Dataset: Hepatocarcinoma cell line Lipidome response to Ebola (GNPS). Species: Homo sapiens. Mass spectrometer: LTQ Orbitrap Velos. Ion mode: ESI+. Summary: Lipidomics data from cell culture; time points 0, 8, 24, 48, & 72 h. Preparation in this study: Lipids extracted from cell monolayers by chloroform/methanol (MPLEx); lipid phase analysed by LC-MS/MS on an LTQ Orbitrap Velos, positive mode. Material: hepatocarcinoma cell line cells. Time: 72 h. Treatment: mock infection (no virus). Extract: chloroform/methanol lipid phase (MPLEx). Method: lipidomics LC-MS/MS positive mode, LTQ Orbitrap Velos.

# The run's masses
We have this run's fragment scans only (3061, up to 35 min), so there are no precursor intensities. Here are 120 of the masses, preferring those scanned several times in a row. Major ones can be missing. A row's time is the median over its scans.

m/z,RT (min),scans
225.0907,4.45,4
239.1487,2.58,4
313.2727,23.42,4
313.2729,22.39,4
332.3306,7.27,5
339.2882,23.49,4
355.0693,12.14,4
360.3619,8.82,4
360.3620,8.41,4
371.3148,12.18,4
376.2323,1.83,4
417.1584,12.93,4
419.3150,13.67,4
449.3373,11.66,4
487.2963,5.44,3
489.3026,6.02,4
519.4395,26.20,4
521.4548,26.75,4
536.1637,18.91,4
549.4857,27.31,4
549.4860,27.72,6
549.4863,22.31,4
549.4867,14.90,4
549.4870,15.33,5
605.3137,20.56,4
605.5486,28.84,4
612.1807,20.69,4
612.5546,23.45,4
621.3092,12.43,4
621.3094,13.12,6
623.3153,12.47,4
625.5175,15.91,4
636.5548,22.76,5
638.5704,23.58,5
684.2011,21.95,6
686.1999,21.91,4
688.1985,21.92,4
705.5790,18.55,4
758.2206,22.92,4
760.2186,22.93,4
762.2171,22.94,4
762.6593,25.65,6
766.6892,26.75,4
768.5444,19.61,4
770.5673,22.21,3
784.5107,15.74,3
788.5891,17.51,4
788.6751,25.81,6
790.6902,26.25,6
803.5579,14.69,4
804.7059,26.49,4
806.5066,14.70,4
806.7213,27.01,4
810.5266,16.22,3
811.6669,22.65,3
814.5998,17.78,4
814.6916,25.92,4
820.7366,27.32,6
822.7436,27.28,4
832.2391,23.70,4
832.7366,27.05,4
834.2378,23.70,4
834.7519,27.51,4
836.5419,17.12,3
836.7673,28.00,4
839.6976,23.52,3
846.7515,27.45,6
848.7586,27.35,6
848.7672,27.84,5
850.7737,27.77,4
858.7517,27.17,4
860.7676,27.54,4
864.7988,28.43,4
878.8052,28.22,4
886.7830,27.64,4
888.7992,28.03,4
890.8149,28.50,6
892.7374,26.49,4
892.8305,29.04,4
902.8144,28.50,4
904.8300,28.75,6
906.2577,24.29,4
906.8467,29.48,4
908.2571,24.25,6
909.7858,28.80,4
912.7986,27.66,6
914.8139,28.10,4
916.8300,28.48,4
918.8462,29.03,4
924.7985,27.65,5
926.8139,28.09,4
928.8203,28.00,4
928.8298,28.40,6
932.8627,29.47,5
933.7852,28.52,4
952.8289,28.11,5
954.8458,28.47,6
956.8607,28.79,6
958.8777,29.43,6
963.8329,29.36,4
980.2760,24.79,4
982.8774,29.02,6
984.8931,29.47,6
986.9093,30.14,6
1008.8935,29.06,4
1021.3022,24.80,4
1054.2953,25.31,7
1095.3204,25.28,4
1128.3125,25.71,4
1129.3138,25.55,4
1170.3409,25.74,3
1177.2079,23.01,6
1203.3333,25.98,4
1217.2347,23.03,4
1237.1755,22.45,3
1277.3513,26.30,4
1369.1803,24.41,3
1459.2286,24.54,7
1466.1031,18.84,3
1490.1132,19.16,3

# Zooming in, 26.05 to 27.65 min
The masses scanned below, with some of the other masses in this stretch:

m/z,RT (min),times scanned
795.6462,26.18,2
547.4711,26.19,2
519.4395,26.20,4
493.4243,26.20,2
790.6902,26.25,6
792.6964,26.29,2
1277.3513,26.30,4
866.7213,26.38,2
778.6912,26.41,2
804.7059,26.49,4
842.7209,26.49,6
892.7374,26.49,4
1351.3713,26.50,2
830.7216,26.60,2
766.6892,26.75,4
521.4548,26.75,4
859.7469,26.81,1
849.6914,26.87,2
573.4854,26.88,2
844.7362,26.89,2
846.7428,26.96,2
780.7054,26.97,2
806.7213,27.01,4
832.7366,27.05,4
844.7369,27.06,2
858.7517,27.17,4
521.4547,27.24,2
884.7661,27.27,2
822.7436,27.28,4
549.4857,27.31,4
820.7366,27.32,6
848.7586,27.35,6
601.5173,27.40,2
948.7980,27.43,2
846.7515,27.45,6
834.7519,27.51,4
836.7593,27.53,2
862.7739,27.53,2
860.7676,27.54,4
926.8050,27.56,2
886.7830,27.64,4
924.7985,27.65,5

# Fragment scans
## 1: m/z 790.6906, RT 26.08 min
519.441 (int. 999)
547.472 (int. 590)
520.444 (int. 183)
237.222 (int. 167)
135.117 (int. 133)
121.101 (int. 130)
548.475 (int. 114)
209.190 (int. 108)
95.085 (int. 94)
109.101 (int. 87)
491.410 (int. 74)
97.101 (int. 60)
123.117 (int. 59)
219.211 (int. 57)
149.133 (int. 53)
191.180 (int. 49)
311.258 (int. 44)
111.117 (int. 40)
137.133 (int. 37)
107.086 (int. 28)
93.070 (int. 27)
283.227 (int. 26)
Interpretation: triacylglycerol; TG 46:3; C49H88O6; [M+NH4]+. Only the total of carbons and double bonds is known.
Peak formulas, by exact mass:
95.085: C7H11+
97.101: C7H13+
109.101: C8H13+
121.101: C9H13+
123.117: C9H15+
135.117: C10H15+
149.133: C11H17+
191.180: C14H23+
209.190: C14H25O+
219.211: C16H27+
237.222: C16H29O+
311.258: C19H35O3+
491.410: C31H55O4+
519.441: C33H59O4+
547.472: C35H63O4+

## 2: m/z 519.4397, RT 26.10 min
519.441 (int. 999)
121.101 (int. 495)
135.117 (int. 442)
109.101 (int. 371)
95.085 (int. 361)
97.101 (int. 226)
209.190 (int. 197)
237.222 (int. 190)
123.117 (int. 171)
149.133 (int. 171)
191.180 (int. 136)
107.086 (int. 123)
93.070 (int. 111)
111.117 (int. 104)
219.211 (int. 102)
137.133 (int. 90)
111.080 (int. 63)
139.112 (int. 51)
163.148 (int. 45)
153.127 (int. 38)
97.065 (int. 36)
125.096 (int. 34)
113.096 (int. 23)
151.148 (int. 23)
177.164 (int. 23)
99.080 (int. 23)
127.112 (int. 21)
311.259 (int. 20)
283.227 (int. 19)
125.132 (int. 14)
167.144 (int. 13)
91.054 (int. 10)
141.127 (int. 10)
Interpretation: Composition C33H59O4+; not identified further. Class: Glycerolipids.
Peak formulas, by exact mass:
93.070: C7H9+
95.085: C7H11+
97.065: C6H9O+
97.101: C7H13+
99.080: C6H11O+
107.086: C8H11+
109.101: C8H13+
111.080: C7H11O+
111.117: C8H15+
113.096: C7H13O+
121.101: C9H13+
123.117: C9H15+
125.096: C8H13O+
127.112: C8H15O+
135.117: C10H15+
137.133: C10H17+
139.112: C9H15O+
149.133: C11H17+
151.148: C11H19+
153.127: C10H17O+
163.148: C12H19+
177.164: C13H21+
191.180: C14H23+
209.190: C14H25O+
219.211: C16H27+
237.222: C16H29O+
519.441: precursor

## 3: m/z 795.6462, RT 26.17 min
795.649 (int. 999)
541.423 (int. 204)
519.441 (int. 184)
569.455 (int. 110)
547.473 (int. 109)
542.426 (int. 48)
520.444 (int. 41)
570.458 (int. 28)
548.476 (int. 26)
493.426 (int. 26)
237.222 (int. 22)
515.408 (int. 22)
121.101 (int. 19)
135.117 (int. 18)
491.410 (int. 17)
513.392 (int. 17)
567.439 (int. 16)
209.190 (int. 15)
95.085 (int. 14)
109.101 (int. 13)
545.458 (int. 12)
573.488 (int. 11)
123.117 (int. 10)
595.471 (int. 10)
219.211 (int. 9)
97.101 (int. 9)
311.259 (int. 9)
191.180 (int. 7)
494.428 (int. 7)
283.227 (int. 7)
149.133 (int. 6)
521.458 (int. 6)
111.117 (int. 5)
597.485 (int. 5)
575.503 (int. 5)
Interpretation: Comes out with scan 1, and the two masses fit one molecule, C49H88O6, as [M+NH4]+ there and [M+Na]+ here. So this ion is probably C49H88NaO6+.
Peak formulas, by exact mass:
95.085: C7H11+
97.101: C7H13+
109.101: C8H13+
121.101: C9H13+
123.117: C9H15+
135.117: C10H15+
209.190: C14H25O+
219.211: C16H27+
237.222: C16H29O+
311.259: C19H35O3+
491.410: C31H55O4+
493.426: C31H57O4+
519.441: C33H59O4+
545.458: C35H61O4+
547.473: C35H63O4+
567.439: C35H60NaO4+
573.488: C37H65O4+
595.471: C37H64NaO4+
795.649: precursor

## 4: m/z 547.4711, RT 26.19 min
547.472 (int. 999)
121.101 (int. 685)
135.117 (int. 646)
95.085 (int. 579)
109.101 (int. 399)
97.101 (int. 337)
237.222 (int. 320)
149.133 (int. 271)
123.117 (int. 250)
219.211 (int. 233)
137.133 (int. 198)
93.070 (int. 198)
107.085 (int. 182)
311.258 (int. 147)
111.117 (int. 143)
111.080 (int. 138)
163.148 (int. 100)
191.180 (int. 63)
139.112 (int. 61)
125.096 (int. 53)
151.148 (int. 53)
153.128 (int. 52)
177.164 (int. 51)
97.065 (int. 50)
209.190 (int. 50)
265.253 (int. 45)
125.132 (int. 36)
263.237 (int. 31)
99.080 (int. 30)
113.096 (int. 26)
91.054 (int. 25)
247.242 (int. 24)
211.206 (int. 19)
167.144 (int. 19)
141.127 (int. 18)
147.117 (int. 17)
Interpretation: Composition C35H63O4+; not identified further. Class: Glycerolipids.
Peak formulas, by exact mass:
93.070: C7H9+
95.085: C7H11+
97.065: C6H9O+
97.101: C7H13+
99.080: C6H11O+
107.085: C8H11+
109.101: C8H13+
111.080: C7H11O+
111.117: C8H15+
121.101: C9H13+
123.117: C9H15+
125.096: C8H13O+
125.132: C9H17+
135.117: C10H15+
137.133: C10H17+
139.112: C9H15O+
149.133: C11H17+
151.148: C11H19+
153.128: C10H17O+
163.148: C12H19+
177.164: C13H21+
191.180: C14H23+
209.190: C14H25O+
219.211: C16H27+
237.222: C16H29O+
263.237: C18H31O+
265.253: C18H33O+
311.258: C19H35O3+
547.472: precursor

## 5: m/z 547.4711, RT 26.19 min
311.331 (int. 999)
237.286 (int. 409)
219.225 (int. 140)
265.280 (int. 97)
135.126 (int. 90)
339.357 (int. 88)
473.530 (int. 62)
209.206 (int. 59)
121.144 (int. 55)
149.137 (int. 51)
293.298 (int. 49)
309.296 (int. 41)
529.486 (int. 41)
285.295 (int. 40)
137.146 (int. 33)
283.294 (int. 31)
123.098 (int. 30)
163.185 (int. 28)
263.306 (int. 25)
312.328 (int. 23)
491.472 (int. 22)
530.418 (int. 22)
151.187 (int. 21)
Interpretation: Best ion formula, uncertain: C35H63O4+.
Peak formulas, by exact mass:
311.331: C21H43O+

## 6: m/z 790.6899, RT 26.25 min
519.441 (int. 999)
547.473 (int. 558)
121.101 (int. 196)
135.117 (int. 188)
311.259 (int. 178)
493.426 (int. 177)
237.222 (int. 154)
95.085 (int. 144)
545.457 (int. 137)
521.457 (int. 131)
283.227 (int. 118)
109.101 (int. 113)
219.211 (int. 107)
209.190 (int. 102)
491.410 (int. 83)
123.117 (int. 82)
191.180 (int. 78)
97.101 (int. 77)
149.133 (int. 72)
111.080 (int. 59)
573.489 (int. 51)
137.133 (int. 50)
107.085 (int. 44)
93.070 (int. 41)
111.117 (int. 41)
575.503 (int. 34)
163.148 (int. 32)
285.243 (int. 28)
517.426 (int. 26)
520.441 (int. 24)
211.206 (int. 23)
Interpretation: Level 3: TG 46:3 | C49H88O6 | [M+NH4]+.
Peak formulas, by exact mass:
93.070: C7H9+
95.085: C7H11+
97.101: C7H13+
107.085: C8H11+
109.101: C8H13+
111.080: C7H11O+
111.117: C8H15+
121.101: C9H13+
123.117: C9H15+
135.117: C10H15+
137.133: C10H17+
149.133: C11H17+
191.180: C14H23+
209.190: C14H25O+
219.211: C16H27+
237.222: C16H29O+
283.227: C17H31O3+
311.259: C19H35O3+
491.410: C31H55O4+
493.426: C31H57O4+
519.441: C33H59O4+
521.457: C33H61O4+
545.457: C35H61O4+
547.473: C35H63O4+
573.489: C37H65O4+

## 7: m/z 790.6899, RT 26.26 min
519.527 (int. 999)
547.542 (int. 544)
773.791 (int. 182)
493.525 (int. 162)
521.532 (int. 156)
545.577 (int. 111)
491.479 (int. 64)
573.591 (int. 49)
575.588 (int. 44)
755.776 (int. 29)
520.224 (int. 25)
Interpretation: Composition C49H92NO6+; not identified further. This scan alone may not settle the call.

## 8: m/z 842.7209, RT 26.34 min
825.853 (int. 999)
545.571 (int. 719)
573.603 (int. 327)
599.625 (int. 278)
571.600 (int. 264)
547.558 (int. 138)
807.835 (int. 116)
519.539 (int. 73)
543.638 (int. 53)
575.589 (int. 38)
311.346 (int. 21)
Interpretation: Best ion formula, uncertain: C53H96NO6+.

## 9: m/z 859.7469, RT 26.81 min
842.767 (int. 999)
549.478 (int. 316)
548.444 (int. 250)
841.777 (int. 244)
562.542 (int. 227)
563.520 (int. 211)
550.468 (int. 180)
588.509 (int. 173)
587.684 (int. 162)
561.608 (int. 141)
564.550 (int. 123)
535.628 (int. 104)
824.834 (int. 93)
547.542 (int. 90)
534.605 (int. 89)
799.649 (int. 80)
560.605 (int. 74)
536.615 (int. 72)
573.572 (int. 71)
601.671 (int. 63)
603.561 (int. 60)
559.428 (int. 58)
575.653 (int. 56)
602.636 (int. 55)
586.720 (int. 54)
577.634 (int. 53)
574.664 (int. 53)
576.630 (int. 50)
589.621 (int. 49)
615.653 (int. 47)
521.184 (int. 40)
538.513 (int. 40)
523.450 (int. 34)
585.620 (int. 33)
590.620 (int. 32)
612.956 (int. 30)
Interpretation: Best ion formula, uncertain: C53H99N2O6+. This ion alone may not settle the call.

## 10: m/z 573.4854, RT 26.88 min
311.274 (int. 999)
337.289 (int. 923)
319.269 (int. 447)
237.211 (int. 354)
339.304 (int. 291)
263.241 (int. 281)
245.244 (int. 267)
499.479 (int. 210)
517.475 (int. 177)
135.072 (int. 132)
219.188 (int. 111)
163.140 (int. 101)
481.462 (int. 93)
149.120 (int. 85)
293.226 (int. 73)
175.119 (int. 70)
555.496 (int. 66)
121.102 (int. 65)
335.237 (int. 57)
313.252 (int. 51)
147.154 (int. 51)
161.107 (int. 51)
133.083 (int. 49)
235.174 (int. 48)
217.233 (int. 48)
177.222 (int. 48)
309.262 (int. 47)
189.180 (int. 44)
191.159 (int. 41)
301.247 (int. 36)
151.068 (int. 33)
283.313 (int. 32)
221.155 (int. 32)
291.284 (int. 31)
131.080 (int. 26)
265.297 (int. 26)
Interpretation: Best ion formula, uncertain: C37H65O4+. Much of the strong signal is not assigned to this ion.

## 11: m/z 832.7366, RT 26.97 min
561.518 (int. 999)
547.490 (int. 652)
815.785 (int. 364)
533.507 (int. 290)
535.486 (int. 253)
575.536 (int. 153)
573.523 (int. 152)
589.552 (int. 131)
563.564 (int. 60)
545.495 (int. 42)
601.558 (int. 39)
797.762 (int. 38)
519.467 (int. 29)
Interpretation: Best ion formula, uncertain: C52H98NO6+. Much of the strong signal is not assigned to this ion.

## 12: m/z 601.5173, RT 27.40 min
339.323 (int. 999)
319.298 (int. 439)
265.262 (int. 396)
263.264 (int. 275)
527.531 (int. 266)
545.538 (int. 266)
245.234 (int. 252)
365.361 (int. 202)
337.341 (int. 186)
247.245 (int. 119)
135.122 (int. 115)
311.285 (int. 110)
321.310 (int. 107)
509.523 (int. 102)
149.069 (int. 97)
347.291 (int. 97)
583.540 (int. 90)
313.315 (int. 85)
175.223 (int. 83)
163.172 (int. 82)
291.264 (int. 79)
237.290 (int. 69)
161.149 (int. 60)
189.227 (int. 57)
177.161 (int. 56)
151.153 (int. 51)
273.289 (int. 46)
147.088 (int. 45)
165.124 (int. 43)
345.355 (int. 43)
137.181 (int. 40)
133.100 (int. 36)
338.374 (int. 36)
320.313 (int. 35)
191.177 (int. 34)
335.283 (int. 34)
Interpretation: Best ion formula, uncertain: C39H69O4+.

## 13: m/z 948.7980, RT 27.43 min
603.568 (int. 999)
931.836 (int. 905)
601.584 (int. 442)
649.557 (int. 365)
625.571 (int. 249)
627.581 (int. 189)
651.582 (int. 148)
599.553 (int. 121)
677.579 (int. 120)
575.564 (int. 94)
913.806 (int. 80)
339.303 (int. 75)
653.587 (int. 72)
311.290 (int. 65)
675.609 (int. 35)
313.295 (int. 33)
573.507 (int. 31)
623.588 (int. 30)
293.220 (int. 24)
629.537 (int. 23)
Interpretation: Best ion formula, uncertain: C61H106NO6+.

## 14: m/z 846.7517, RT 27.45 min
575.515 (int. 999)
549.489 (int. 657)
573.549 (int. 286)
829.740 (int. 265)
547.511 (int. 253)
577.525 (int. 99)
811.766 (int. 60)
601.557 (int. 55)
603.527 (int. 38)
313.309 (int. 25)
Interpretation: Best ion formula, uncertain: C53H100NO6+. This scan alone may not settle the call.

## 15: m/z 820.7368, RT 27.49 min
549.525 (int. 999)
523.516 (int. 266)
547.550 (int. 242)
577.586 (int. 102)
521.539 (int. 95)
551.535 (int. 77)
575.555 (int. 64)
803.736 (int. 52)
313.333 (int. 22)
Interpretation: Best ion formula, uncertain: C51H98NO6+.
Peak formulas, by exact mass:
549.525: C36H69O3+

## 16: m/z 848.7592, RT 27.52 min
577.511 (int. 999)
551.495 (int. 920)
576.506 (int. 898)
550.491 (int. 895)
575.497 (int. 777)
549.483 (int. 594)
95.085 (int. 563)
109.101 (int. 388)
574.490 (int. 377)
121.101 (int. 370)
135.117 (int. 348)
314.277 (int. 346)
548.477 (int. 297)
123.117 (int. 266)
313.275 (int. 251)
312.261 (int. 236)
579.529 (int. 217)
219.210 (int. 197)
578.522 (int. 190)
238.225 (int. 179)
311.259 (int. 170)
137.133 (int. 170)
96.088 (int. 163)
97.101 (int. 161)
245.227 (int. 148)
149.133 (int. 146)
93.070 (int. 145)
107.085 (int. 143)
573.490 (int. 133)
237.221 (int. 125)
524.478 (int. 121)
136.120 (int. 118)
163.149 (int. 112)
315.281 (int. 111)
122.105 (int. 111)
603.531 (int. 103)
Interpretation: Composition C53H100NO6+; not identified further. What was isolated is the M+2 isotope of that ion.

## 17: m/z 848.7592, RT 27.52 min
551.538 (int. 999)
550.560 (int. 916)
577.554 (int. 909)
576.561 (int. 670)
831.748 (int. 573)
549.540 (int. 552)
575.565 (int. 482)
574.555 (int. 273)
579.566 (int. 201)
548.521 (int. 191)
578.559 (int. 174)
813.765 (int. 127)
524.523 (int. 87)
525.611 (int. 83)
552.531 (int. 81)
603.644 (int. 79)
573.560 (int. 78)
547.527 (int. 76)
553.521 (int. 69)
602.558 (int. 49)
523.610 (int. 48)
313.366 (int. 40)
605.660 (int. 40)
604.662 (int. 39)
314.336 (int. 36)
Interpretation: Best ion formula, uncertain: C53H100NO6+. What was isolated is the M+2 isotope of that ion.

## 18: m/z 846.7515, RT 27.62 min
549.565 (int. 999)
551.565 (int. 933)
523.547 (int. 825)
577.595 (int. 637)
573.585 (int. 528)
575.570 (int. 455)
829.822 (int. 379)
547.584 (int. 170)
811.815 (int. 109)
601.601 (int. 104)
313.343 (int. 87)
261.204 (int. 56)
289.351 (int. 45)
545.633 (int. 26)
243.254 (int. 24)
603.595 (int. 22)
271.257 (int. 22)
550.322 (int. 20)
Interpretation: Best ion formula, uncertain: C53H100NO6+.

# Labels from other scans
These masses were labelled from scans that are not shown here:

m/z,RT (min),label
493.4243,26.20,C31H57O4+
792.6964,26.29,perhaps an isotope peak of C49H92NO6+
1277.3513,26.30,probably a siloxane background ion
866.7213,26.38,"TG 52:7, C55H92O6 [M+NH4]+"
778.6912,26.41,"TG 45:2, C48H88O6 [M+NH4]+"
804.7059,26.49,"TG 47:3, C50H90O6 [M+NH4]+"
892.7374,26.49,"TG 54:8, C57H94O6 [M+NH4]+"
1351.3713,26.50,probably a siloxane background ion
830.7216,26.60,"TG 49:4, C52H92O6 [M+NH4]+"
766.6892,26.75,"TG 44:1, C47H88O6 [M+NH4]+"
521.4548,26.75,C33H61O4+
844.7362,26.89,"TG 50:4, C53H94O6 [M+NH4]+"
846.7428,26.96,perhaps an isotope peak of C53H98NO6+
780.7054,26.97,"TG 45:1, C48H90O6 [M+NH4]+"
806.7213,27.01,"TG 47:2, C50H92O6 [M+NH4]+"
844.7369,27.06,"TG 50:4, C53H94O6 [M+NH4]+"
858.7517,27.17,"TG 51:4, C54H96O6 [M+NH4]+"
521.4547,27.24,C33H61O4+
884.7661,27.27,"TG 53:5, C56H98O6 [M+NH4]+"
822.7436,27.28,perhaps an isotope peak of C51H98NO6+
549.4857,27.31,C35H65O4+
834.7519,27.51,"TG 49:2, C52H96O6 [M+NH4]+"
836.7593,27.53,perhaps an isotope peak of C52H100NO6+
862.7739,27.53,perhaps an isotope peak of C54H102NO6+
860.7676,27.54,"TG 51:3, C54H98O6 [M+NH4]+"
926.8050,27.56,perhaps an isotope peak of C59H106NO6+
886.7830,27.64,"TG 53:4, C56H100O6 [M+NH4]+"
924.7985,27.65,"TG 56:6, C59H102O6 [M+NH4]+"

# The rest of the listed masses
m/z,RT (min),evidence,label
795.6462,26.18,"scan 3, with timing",probably [M+Na]+ of the molecule that gives 790.6902 (TG 46:3)
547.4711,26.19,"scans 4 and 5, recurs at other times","C35H63O4+ (perhaps background, or a peak's tail)"
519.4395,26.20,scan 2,C33H59O4+
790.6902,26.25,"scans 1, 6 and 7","TG 46:3, C49H88O6 [M+NH4]+"
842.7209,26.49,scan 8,tentatively C53H96NO6+
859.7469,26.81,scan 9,tentatively C53H99N2O6+
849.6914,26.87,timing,probably [M+Na]+ of the molecule that gives 844.7362 (TG 50:4)
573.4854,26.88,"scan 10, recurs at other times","tentatively C37H65O4+ (the spectrum may be mixed) (perhaps background, or a peak's tail)"
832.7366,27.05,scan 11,tentatively C52H98NO6+ (the spectrum may be mixed)
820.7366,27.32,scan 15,tentatively C51H98NO6+
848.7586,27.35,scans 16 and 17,perhaps an isotope peak of C53H100NO6+
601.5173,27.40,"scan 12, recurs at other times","tentatively C39H69O4+ (perhaps background, or a peak's tail)"
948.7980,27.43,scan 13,tentatively C61H106NO6+
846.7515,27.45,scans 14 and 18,tentatively C53H100NO6+

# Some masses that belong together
- At 26.25 min, 2 masses probably come from one molecule, TG 46:3 (C49H88O6): 790.6902 [M+NH4]+ and 795.6462 [M+Na]+.
- At 26.89 min, 2 masses probably come from one molecule, TG 50:4 (C53H94O6): 844.7362 [M+NH4]+ and 849.6914 [M+Na]+.